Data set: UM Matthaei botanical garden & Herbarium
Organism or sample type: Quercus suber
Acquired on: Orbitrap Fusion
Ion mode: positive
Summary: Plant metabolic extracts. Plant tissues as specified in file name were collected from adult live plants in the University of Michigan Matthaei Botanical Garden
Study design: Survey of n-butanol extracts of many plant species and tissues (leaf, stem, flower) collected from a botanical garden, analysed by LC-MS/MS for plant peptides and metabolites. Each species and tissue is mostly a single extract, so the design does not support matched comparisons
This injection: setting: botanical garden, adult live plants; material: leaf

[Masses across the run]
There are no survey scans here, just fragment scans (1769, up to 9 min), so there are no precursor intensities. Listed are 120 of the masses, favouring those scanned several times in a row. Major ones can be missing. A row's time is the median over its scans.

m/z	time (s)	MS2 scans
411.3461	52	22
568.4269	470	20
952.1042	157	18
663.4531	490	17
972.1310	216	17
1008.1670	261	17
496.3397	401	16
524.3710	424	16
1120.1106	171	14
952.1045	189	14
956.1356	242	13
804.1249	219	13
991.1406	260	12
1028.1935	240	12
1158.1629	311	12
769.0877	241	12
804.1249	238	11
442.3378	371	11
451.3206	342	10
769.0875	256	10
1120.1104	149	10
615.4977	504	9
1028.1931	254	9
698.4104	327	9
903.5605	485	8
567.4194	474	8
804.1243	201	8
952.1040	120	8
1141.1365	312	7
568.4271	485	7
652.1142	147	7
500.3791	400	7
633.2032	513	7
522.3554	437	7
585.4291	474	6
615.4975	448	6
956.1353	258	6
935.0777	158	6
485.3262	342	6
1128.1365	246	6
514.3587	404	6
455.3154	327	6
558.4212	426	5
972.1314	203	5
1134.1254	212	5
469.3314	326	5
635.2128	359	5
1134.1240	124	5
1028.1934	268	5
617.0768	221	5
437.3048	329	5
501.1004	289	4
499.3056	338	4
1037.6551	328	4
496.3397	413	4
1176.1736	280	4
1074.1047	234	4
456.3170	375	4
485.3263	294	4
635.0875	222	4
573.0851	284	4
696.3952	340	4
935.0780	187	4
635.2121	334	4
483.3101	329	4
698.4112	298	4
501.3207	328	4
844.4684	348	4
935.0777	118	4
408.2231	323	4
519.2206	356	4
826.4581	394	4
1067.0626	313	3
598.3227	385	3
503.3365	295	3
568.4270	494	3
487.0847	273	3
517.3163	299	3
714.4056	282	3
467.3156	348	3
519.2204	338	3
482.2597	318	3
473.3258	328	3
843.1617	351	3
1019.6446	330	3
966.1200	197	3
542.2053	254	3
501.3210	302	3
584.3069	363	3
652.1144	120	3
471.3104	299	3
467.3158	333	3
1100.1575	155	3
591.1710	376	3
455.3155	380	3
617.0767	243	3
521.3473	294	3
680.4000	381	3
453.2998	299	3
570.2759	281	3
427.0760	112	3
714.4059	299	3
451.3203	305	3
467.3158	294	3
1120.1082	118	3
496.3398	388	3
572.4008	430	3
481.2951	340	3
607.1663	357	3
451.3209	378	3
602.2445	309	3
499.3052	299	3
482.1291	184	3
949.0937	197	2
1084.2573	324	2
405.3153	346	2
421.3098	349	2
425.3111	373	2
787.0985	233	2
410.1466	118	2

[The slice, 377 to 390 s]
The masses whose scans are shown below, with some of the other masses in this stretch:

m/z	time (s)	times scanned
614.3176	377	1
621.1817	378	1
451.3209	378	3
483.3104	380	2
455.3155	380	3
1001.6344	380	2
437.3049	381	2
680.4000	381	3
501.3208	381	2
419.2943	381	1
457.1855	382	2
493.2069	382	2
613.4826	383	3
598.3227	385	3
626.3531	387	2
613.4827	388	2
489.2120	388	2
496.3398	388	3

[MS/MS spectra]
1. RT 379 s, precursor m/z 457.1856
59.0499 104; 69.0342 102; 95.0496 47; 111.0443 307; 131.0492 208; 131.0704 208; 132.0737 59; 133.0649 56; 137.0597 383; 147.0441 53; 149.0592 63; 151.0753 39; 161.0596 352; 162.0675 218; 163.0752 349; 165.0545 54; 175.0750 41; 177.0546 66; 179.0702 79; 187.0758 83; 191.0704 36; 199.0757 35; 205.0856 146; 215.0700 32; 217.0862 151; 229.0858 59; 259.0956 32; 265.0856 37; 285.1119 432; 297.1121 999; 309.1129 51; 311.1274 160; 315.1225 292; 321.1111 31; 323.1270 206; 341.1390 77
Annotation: Composition C25H29O8+; not identified further. Estimated probability 0.93.
Peaks:
  59.0499: C3H7O+
  69.0342: C4H5O+
  95.0496: C6H7O+
  111.0443: C6H7O2+
  131.0492: C9H7O+
  131.0704: C6H11O3+
  133.0649: C9H9O+
  137.0597: C8H9O2+
  147.0441: C9H7O2+
  149.0592: C9H9O2+
  161.0596: C10H9O2+
  162.0675: C10H10O2+•
  163.0752: C10H11O2+
  165.0545: C9H9O3+
  175.0750: C11H11O2+
  177.0546: C10H9O3+
  179.0702: C10H11O3+
  187.0758: C12H11O2+
  205.0856: C12H13O3+
  217.0862: C13H13O3+
  229.0858: C14H13O3+
  285.1119: C17H17O4+
  297.1121: C18H17O4+
  309.1129: C19H17O4+
  311.1274: C19H19O4+
  315.1225: C18H19O5+
  323.1270: C20H19O4+
  341.1390: C20H21O5+

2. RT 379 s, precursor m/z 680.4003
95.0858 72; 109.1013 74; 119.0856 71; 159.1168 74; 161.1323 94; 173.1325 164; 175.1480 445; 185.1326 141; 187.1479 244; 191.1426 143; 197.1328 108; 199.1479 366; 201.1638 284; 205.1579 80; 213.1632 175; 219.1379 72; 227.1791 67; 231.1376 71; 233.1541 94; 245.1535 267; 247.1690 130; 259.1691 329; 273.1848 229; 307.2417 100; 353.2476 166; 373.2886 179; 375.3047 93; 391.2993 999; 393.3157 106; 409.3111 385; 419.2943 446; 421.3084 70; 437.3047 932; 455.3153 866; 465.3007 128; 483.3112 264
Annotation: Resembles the [M+NH4]+ spectrum of Suavissimoside R1 (CC1CCC2(C(=O)OC3OC(CO)C(O)C(O)C3O)CCC3(C)C(=CCC4C5(C)CC(O)C(O)C(C)(C(=O)O)C5CCC43C)C2C1(C)O, m/z 698.4110); the precursor differs by -H2O. That gives C36H58NO11+. The link is tentative.
Peaks:
  95.0858: C7H11+
  109.1013: C8H13+
  119.0856: C9H11+
  159.1168: C12H15+
  161.1323: C12H17+
  173.1325: C13H17+
  175.1480: C13H19+
  185.1326: C14H17+
  187.1479: C14H19+
  191.1426: C13H19O+
  199.1479: C15H19+
  201.1638: C15H21+
  205.1579: C14H21O+
  213.1632: C16H21+
  227.1791: C17H23+
  231.1376: C15H19O2+
  233.1541: C15H21O2+
  245.1535: C16H21O2+
  259.1691: C17H23O2+
  307.2417: C23H31+
  353.2476: C24H33O2+
  373.2886: C28H37+
  375.3047: C28H39+
  391.2993: C28H39O+
  393.3157: C28H41O+
  409.3111: C28H41O2+
  437.3047: C29H41O3+
  455.3153: C29H43O4+

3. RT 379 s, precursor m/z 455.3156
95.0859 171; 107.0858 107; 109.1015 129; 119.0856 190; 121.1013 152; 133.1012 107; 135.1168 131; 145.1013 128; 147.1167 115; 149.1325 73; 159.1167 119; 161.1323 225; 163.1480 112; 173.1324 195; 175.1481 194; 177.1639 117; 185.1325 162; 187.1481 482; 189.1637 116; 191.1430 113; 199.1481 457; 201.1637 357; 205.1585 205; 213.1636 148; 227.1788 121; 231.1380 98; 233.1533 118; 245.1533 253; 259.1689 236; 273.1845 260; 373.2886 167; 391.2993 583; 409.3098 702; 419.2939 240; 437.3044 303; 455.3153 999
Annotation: Level 3: related to the [M+H]+ ion of Platanic acid, CC(=O)C1CCC2(C(=O)O)CCC3(C)C(CCC4C5(C)CCC(O)C(C)(C)C5CCC43C)C12, with -H4 (-4.0313 Da). Ion C29H43O4+, neutral C29H42O4. The formula is firmer than the structure.
Peaks:
  95.0859: C7H11+
  107.0858: C8H11+
  109.1015: C8H13+
  119.0856: C9H11+
  121.1013: C9H13+
  133.1012: C10H13+
  135.1168: C10H15+
  145.1013: C11H13+
  147.1167: C11H15+
  149.1325: C11H17+
  159.1167: C12H15+
  161.1323: C12H17+
  163.1480: C12H19+
  173.1324: C13H17+
  175.1481: C13H19+
  177.1639: C13H21+
  185.1325: C14H17+
  187.1481: C14H19+
  189.1637: C14H21+
  191.1430: C13H19O+
  199.1481: C15H19+
  201.1637: C15H21+
  205.1585: C14H21O+
  213.1636: C16H21+
  233.1533: C15H21O2+
  373.2886: C28H37+
  391.2993: C28H39O+ (CH2O2 + H2O lost)
  409.3098: C28H41O2+ (CH2O2 lost)
  419.2939: C29H39O2+ (2 H2O lost)
  437.3044: C29H41O3+ (H2O lost)
  455.3153: C29H43O4+ precursor

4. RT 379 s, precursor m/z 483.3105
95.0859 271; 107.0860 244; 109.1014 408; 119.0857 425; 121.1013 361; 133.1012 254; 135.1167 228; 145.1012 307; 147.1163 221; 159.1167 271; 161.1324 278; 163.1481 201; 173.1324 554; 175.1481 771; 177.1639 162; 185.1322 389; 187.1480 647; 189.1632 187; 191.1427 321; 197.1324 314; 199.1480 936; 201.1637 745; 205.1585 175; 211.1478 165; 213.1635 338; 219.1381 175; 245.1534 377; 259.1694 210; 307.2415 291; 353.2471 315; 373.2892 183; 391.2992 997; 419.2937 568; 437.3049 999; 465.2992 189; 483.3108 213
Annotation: Composition C30H43O5+; not identified further. Estimated probability 0.99. Likely class: Prenol lipids.
Peaks:
  95.0859: C7H11+
  107.0860: C8H11+
  109.1014: C8H13+
  119.0857: C9H11+
  121.1013: C9H13+
  133.1012: C10H13+
  135.1167: C10H15+
  145.1012: C11H13+
  147.1163: C11H15+
  159.1167: C12H15+
  161.1324: C12H17+
  163.1481: C12H19+
  173.1324: C13H17+
  175.1481: C13H19+
  177.1639: C13H21+
  185.1322: C14H17+
  187.1480: C14H19+
  189.1632: C14H21+
  191.1427: C13H19O+
  197.1324: C15H17+
  199.1480: C15H19+
  201.1637: C15H21+
  205.1585: C14H21O+
  211.1478: C16H19+
  213.1635: C16H21+
  219.1381: C14H19O2+
  245.1534: C16H21O2+
  259.1694: C17H23O2+
  307.2415: C23H31+
  353.2471: C24H33O2+
  373.2892: C28H37+
  391.2992: C28H39O+ (C2H4O4 lost)
  419.2937: C29H39O2+ (CH2O2 + H2O lost)
  437.3049: C29H41O3+ (CH2O2 lost)
  465.2992: C30H41O4+ (H2O lost)
  483.3108: C30H43O5+ precursor

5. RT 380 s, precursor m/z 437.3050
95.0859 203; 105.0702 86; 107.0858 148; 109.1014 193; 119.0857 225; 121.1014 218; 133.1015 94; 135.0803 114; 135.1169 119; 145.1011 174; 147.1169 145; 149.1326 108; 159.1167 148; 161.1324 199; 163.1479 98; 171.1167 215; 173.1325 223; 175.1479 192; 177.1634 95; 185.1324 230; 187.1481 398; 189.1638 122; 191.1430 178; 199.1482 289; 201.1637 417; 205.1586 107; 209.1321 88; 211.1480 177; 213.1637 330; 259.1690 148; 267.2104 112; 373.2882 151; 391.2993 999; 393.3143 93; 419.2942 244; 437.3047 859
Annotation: Comes out with scan 3, and the two masses fit one molecule, C29H42O4, as [M+H]+ there and [M+H-H2O]+ here. The ion is then C29H41O3+.
Peaks:
  95.0859: C7H11+
  105.0702: C8H9+
  107.0858: C8H11+
  109.1014: C8H13+
  119.0857: C9H11+
  121.1014: C9H13+
  133.1015: C10H13+
  135.0803: C9H11O+
  135.1169: C10H15+
  145.1011: C11H13+
  147.1169: C11H15+
  149.1326: C11H17+
  159.1167: C12H15+
  161.1324: C12H17+
  163.1479: C12H19+
  171.1167: C13H15+
  173.1325: C13H17+
  175.1479: C13H19+
  177.1634: C13H21+
  185.1324: C14H17+
  187.1481: C14H19+
  189.1638: C14H21+
  191.1430: C13H19O+
  199.1482: C15H19+
  201.1637: C15H21+
  205.1586: C14H21O+
  209.1321: C16H17+
  211.1480: C16H19+
  213.1637: C16H21+
  259.1690: C17H23O2+
  267.2104: C20H27+
  373.2882: C28H37+ (CH2O2 + H2O lost)
  391.2993: C28H39O+ (CH2O2 lost)
  393.3143: C28H41O+ (CO2 lost)
  419.2942: C29H39O2+ (H2O lost)
  437.3047: C29H41O3+ precursor

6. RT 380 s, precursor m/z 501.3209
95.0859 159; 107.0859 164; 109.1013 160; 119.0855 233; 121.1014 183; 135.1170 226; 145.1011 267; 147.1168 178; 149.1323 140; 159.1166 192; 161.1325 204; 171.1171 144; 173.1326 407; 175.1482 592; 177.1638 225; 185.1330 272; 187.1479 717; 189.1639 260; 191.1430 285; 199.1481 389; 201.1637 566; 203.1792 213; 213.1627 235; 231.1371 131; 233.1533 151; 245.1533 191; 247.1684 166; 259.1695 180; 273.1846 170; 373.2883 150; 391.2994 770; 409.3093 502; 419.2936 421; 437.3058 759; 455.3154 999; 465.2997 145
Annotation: C30H45O6+; most likely C30H44O6 as [M+H]+. No structure assigned. Estimated probability 0.85.
Peaks:
  95.0859: C7H11+
  107.0859: C8H11+
  109.1013: C8H13+
  119.0855: C9H11+
  121.1014: C9H13+
  135.1170: C10H15+
  145.1011: C11H13+
  147.1168: C11H15+
  149.1323: C11H17+
  159.1166: C12H15+
  161.1325: C12H17+
  171.1171: C13H15+
  173.1326: C13H17+
  175.1482: C13H19+
  177.1638: C13H21+
  185.1330: C14H17+
  187.1479: C14H19+
  189.1639: C14H21+
  191.1430: C13H19O+
  199.1481: C15H19+
  201.1637: C15H21+
  203.1792: C15H23+
  231.1371: C15H19O2+
  233.1533: C15H21O2+
  245.1533: C16H21O2+
  247.1684: C16H23O2+
  259.1695: C17H23O2+
  273.1846: C18H25O2+
  373.2883: C28H37+
  391.2994: C28H39O+
  409.3093: C28H41O2+ (C2H4O4 lost)
  419.2936: C29H39O2+
  437.3058: C29H41O3+ (CH2O2 + H2O lost)
  455.3154: C29H43O4+ (CH2O2 lost)
  465.2997: C30H41O4+ (2 H2O lost)

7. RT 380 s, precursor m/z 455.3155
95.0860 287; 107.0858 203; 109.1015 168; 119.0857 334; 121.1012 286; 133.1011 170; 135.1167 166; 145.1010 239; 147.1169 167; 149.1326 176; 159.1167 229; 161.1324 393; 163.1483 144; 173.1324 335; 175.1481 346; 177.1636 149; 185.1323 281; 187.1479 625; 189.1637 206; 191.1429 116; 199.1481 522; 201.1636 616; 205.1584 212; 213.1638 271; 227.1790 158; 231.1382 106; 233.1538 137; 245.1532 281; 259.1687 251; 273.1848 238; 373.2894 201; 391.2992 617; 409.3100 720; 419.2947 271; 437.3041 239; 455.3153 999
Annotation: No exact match. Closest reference: Platanic acid, CC(=O)C1CCC2(C(=O)O)CCC3(C)C(CCC4C5(C)CCC(O)C(C)(C)C5CCC43C)C12 ([M+H]+ 459.3469), shifted by -4.0313 (-H4). So [M+H]+ of C29H42O4. The formula is firmer than the structure.
Peaks:
  95.0860: C7H11+
  107.0858: C8H11+
  109.1015: C8H13+
  119.0857: C9H11+
  121.1012: C9H13+
  133.1011: C10H13+
  135.1167: C10H15+
  145.1010: C11H13+
  147.1169: C11H15+
  149.1326: C11H17+
  159.1167: C12H15+
  161.1324: C12H17+
  163.1483: C12H19+
  173.1324: C13H17+
  175.1481: C13H19+
  177.1636: C13H21+
  185.1323: C14H17+
  187.1479: C14H19+
  189.1637: C14H21+
  191.1429: C13H19O+
  199.1481: C15H19+
  201.1636: C15H21+
  205.1584: C14H21O+
  213.1638: C16H21+
  233.1538: C15H21O2+
  373.2894: C28H37+
  391.2992: C28H39O+ (CH2O2 + H2O lost)
  409.3100: C28H41O2+ (CH2O2 lost)
  419.2947: C29H39O2+ (2 H2O lost)
  437.3041: C29H41O3+ (H2O lost)
  455.3153: C29H43O4+ precursor

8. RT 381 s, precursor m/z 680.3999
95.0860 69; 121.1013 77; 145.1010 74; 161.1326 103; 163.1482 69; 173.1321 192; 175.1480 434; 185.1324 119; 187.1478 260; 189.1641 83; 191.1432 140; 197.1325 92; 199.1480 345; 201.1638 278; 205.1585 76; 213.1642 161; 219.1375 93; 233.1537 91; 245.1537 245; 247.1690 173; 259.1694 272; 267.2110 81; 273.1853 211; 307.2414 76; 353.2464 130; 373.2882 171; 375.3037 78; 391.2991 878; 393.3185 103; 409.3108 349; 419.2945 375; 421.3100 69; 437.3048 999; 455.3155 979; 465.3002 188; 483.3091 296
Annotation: C36H58NO11+; most likely C36H54O11 as [M+NH4]+. No structure assigned. Estimated probability 1.00. Likely class: Prenol lipids.
Peaks:
  95.0860: C7H11+
  121.1013: C9H13+
  145.1010: C11H13+
  161.1326: C12H17+
  163.1482: C12H19+
  173.1321: C13H17+
  175.1480: C13H19+
  185.1324: C14H17+
  187.1478: C14H19+
  189.1641: C14H21+
  191.1432: C13H19O+
  197.1325: C15H17+
  199.1480: C15H19+
  201.1638: C15H21+
  205.1585: C14H21O+
  213.1642: C16H21+
  219.1375: C14H19O2+
  233.1537: C15H21O2+
  245.1537: C16H21O2+
  247.1690: C16H23O2+
  259.1694: C17H23O2+
  267.2110: C20H27+
  273.1853: C18H25O2+
  307.2414: C23H31+
  373.2882: C28H37+
  375.3037: C28H39+
  391.2991: C28H39O+
  409.3108: C28H41O2+
  421.3100: C29H41O2+
  437.3048: C29H41O3+
  455.3155: C29H43O4+

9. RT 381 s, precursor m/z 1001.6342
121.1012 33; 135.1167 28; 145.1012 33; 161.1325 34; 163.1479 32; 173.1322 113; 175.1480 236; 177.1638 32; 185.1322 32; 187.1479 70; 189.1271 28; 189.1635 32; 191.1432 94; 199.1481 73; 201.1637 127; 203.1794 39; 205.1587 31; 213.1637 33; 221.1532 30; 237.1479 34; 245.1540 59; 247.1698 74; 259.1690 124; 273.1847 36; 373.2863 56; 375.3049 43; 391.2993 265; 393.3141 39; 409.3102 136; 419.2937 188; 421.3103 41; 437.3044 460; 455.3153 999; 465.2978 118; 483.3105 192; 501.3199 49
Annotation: Elutes with scan 6, and the two masses fit one molecule, C30H44O6, as [M+H]+ there and [2M+H]+ here. That would make the ion C60H89O12+.
Peaks:
  173.1322: C13H17+
  175.1480: C13H19+
  187.1479: C14H19+
  191.1432: C13H19O+
  199.1481: C15H19+
  201.1637: C15H21+
  245.1540: C16H21O2+
  247.1698: C16H23O2+
  259.1690: C17H23O2+
  375.3049: C28H39+
  391.2993: C28H39O+
  409.3102: C28H41O2+
  419.2937: C29H39O2+
  421.3103: C29H41O2+
  437.3044: C29H41O3+
  455.3153: C29H43O4+
  483.3105: C30H43O5+
  501.3199: C30H45O6+

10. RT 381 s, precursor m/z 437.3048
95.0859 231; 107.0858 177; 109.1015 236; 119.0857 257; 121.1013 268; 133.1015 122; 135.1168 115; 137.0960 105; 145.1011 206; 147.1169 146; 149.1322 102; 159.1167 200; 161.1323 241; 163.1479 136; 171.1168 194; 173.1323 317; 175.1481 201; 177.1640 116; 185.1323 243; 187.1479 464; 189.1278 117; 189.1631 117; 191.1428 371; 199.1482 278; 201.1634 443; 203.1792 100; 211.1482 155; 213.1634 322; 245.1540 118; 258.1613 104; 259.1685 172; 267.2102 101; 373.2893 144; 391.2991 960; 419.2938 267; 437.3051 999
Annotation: Appears at about the same time as scan 3, and together they fit one molecule, C29H42O4, as [M+H]+ there and [M+H-H2O]+ here. That would make the ion C29H41O3+.
Peaks:
  95.0859: C7H11+
  107.0858: C8H11+
  109.1015: C8H13+
  119.0857: C9H11+
  121.1013: C9H13+
  133.1015: C10H13+
  135.1168: C10H15+
  137.0960: C9H13O+
  145.1011: C11H13+
  147.1169: C11H15+
  149.1322: C11H17+
  159.1167: C12H15+
  161.1323: C12H17+
  163.1479: C12H19+
  171.1168: C13H15+
  173.1323: C13H17+
  175.1481: C13H19+
  177.1640: C13H21+
  185.1323: C14H17+
  187.1479: C14H19+
  189.1278: C13H17O+
  189.1631: C14H21+
  191.1428: C13H19O+
  199.1482: C15H19+
  201.1634: C15H21+
  203.1792: C15H23+
  211.1482: C16H19+
  213.1634: C16H21+
  245.1540: C16H21O2+
  258.1613: C17H22O2+•
  259.1685: C17H23O2+
  267.2102: C20H27+
  373.2893: C28H37+ (CH2O2 + H2O lost)
  391.2991: C28H39O+ (CH2O2 lost)
  419.2938: C29H39O2+ (H2O lost)
  437.3051: C29H41O3+ precursor

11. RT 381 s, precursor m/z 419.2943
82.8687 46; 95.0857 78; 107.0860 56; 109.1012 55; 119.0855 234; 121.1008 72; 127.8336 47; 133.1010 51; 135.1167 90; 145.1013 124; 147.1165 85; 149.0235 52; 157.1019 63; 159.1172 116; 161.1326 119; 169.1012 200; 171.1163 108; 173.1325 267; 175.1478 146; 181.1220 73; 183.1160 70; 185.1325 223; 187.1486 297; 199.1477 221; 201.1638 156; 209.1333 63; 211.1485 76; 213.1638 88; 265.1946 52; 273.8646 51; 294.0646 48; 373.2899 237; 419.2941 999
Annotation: Appears at about the same time as scan 3, and together they fit one molecule, C29H42O4, as [M+H]+ there and [M+H-2H2O]+ here. That would make the ion C29H39O2+.
Peaks:
  95.0857: C7H11+
  107.0860: C8H11+
  109.1012: C8H13+
  119.0855: C9H11+
  121.1008: C9H13+
  133.1010: C10H13+
  135.1167: C10H15+
  145.1013: C11H13+
  147.1165: C11H15+
  157.1019: C12H13+
  159.1172: C12H15+
  161.1326: C12H17+
  169.1012: C13H13+
  171.1163: C13H15+
  173.1325: C13H17+
  175.1478: C13H19+
  181.1220: C11H17O2+
  183.1160: C14H15+
  185.1325: C14H17+
  187.1486: C14H19+
  199.1477: C15H19+
  201.1638: C15H21+
  209.1333: C16H17+
  211.1485: C16H19+
  213.1638: C16H21+
  265.1946: C20H25+
  373.2899: C28H37+ (CH2O2 lost)
  419.2941: C29H39O2+ precursor

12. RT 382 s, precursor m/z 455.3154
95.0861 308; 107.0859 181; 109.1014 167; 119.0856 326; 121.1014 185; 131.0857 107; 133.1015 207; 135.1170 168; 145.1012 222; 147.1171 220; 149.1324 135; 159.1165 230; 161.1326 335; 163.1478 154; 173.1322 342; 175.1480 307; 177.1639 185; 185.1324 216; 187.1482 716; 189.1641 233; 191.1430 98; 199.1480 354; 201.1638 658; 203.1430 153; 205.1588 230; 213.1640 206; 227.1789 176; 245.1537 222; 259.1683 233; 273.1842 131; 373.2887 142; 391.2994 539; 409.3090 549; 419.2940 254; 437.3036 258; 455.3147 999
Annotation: Composition C29H43O4+; not identified further. Estimated probability 1.00.
Peaks:
  95.0861: C7H11+
  107.0859: C8H11+
  109.1014: C8H13+
  119.0856: C9H11+
  121.1014: C9H13+
  131.0857: C10H11+
  133.1015: C10H13+
  135.1170: C10H15+
  145.1012: C11H13+
  147.1171: C11H15+
  149.1324: C11H17+
  159.1165: C12H15+
  161.1326: C12H17+
  163.1478: C12H19+
  173.1322: C13H17+
  175.1480: C13H19+
  177.1639: C13H21+
  185.1324: C14H17+
  187.1482: C14H19+
  189.1641: C14H21+
  191.1430: C13H19O+
  199.1480: C15H19+
  201.1638: C15H21+
  203.1430: C14H19O+
  205.1588: C14H21O+
  213.1640: C16H21+
  227.1789: C17H23+
  245.1537: C16H21O2+
  273.1842: C18H25O2+
  373.2887: C28H37+
  391.2994: C28H39O+ (CH2O2 + H2O lost)
  419.2940: C29H39O2+ (2 H2O lost)
  455.3147: C29H43O4+ precursor

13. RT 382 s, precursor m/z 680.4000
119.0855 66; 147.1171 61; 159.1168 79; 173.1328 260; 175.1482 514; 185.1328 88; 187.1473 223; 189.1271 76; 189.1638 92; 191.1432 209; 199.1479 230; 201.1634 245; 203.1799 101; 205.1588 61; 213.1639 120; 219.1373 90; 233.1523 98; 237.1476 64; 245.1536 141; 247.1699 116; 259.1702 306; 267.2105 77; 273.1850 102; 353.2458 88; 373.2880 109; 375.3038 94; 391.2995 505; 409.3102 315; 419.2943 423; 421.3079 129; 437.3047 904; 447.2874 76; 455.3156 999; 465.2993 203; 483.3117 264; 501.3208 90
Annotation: Composition C36H58NO11+; not identified further. Estimated probability 1.00.
Peaks:
  119.0855: C9H11+
  147.1171: C11H15+
  159.1168: C12H15+
  173.1328: C13H17+
  175.1482: C13H19+
  185.1328: C14H17+
  187.1473: C14H19+
  189.1271: C13H17O+
  189.1638: C14H21+
  191.1432: C13H19O+
  199.1479: C15H19+
  201.1634: C15H21+
  203.1799: C15H23+
  205.1588: C14H21O+
  213.1639: C16H21+
  219.1373: C14H19O2+
  245.1536: C16H21O2+
  247.1699: C16H23O2+
  259.1702: C17H23O2+
  267.2105: C20H27+
  273.1850: C18H25O2+
  373.2880: C28H37+
  375.3038: C28H39+
  391.2995: C28H39O+
  409.3102: C28H41O2+
  437.3047: C29H41O3+
  455.3156: C29H43O4+
  483.3117: C30H43O5+
  501.3208: C30H45O6+

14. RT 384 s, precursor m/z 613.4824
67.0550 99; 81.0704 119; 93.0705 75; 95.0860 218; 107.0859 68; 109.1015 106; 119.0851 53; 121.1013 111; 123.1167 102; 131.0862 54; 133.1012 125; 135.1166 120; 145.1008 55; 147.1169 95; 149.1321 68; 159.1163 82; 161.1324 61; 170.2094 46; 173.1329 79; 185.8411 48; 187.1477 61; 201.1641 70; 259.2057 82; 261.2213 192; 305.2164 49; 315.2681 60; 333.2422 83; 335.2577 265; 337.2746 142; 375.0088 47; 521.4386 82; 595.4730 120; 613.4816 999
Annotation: Composition C39H65O5+; not identified further. Estimated probability 1.00. Likely class: Glycerolipids.
Peaks:
  67.0550: C5H7+
  81.0704: C6H9+
  93.0705: C7H9+
  95.0860: C7H11+
  107.0859: C8H11+
  109.1015: C8H13+
  119.0851: C9H11+
  121.1013: C9H13+
  123.1167: C9H15+
  131.0862: C10H11+
  133.1012: C10H13+
  135.1166: C10H15+
  145.1008: C11H13+
  147.1169: C11H15+
  149.1321: C11H17+
  159.1163: C12H15+
  161.1324: C12H17+
  173.1329: C13H17+
  187.1477: C14H19+
  201.1641: C15H21+
  259.2057: C18H27O+
  261.2213: C18H29O+
  315.2681: C22H35O+
  333.2422: C21H33O3+
  335.2577: C21H35O3+
  337.2746: C21H37O3+
  595.4730: C39H63O4+ (H2O lost)
  613.4816: C39H65O5+ precursor

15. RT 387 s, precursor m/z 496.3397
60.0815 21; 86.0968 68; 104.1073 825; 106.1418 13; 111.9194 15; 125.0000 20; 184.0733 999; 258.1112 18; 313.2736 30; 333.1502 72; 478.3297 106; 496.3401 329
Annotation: Fragments are those of a lysophosphatidylcholine. Mass fits LPC 16:0, C24H50NO7P, as [M+H]+.
Peaks:
  86.0968: C5H12N+
  104.1073: C5H14NO+
  184.0733: C5H15NO4P+
  478.3297: C24H49NO6P+ (H2O lost)
  496.3401: C24H51NO7P+ precursor

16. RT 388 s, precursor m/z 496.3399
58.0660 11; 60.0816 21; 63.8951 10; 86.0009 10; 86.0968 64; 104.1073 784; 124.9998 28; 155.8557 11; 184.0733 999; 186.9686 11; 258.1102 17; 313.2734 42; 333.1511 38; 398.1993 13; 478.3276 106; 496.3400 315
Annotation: lysophosphatidylcholine; LPC 16:0; C24H50NO7P; [M+H]+. Branching and the place of the chain on the backbone are not determined.
Peaks:
  86.0968: C5H12N+
  104.1073: C5H14NO+
  184.0733: C5H15NO4P+
  313.2734: C19H37O3+
  496.3400: C24H51NO7P+ precursor

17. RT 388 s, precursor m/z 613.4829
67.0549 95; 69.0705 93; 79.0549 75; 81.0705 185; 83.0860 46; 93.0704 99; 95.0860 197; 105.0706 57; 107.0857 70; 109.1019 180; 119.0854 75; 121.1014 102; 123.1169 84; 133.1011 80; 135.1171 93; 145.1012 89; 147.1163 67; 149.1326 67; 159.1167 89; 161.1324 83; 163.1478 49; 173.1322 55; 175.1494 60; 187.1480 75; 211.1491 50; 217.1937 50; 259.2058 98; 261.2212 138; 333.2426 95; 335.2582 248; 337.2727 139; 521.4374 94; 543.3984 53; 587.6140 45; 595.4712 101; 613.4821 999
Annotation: C39H65O5+; most likely C39H64O5 as [M+H]+. No structure assigned. Estimated probability 0.96. Likely class: Glycerolipids.
Peaks:
  67.0549: C5H7+
  69.0705: C5H9+
  79.0549: C6H7+
  81.0705: C6H9+
  83.0860: C6H11+
  93.0704: C7H9+
  95.0860: C7H11+
  105.0706: C8H9+
  107.0857: C8H11+
  109.1019: C8H13+
  119.0854: C9H11+
  121.1014: C9H13+
  123.1169: C9H15+
  133.1011: C10H13+
  135.1171: C10H15+
  145.1012: C11H13+
  147.1163: C11H15+
  149.1326: C11H17+
  159.1167: C12H15+
  161.1324: C12H17+
  163.1478: C12H19+
  173.1322: C13H17+
  187.1480: C14H19+
  211.1491: C16H19+
  259.2058: C18H27O+
  261.2212: C18H29O+
  333.2426: C21H33O3+
  335.2582: C21H35O3+
  595.4712: C39H63O4+ (H2O lost)
  613.4821: C39H65O5+ precursor

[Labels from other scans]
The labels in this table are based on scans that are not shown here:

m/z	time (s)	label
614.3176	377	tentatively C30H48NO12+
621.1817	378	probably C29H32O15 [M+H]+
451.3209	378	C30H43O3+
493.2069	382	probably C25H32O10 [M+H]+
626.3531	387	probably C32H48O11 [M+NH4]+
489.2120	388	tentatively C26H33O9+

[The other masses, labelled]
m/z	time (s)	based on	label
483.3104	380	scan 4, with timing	probably [M+H-H2O]+ of the molecule that gives 501.3208 (C30H44O6)
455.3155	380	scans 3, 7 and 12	probably C29H42O4 [M+H]+
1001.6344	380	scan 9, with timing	probably [2M+H]+ of the molecule that gives 501.3208 (C30H44O6)
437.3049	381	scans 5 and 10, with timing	probably [M+H-H2O]+ of the molecule that gives 455.3155 (C29H42O4)
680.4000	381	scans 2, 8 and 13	probably C36H54O11 [M+NH4]+
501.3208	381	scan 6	probably C30H44O6 [M+H]+
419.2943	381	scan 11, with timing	probably [M+H-2H2O]+ of the molecule that gives 455.3155 (C29H42O4)
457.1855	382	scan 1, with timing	probably [M+H-2H2O]+ of the molecule that gives 493.2069 (C25H32O10)
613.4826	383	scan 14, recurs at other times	C39H65O5+ (perhaps background, or a peak's tail)
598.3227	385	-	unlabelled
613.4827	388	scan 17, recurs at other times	probably C39H64O5 [M+H]+ (perhaps background, or a peak's tail)
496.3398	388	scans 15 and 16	LPC 16:0, C24H50NO7P [M+H]+

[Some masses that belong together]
- At 380 s, 3 masses probably come from one molecule, C29H42O4: 455.3155 [M+H]+, 437.3049 [M+H-H2O]+ and 419.2943 [M+H-2H2O]+.
- At 381 s, 3 masses probably come from one molecule, C30H44O6: 501.3208 [M+H]+, 483.3104 [M+H-H2O]+ and 1001.6344 [2M+H]+.
- At 382 s, 2 masses probably come from one molecule, C25H32O10: 493.2069 [M+H]+ and 457.1855 [M+H-2H2O]+.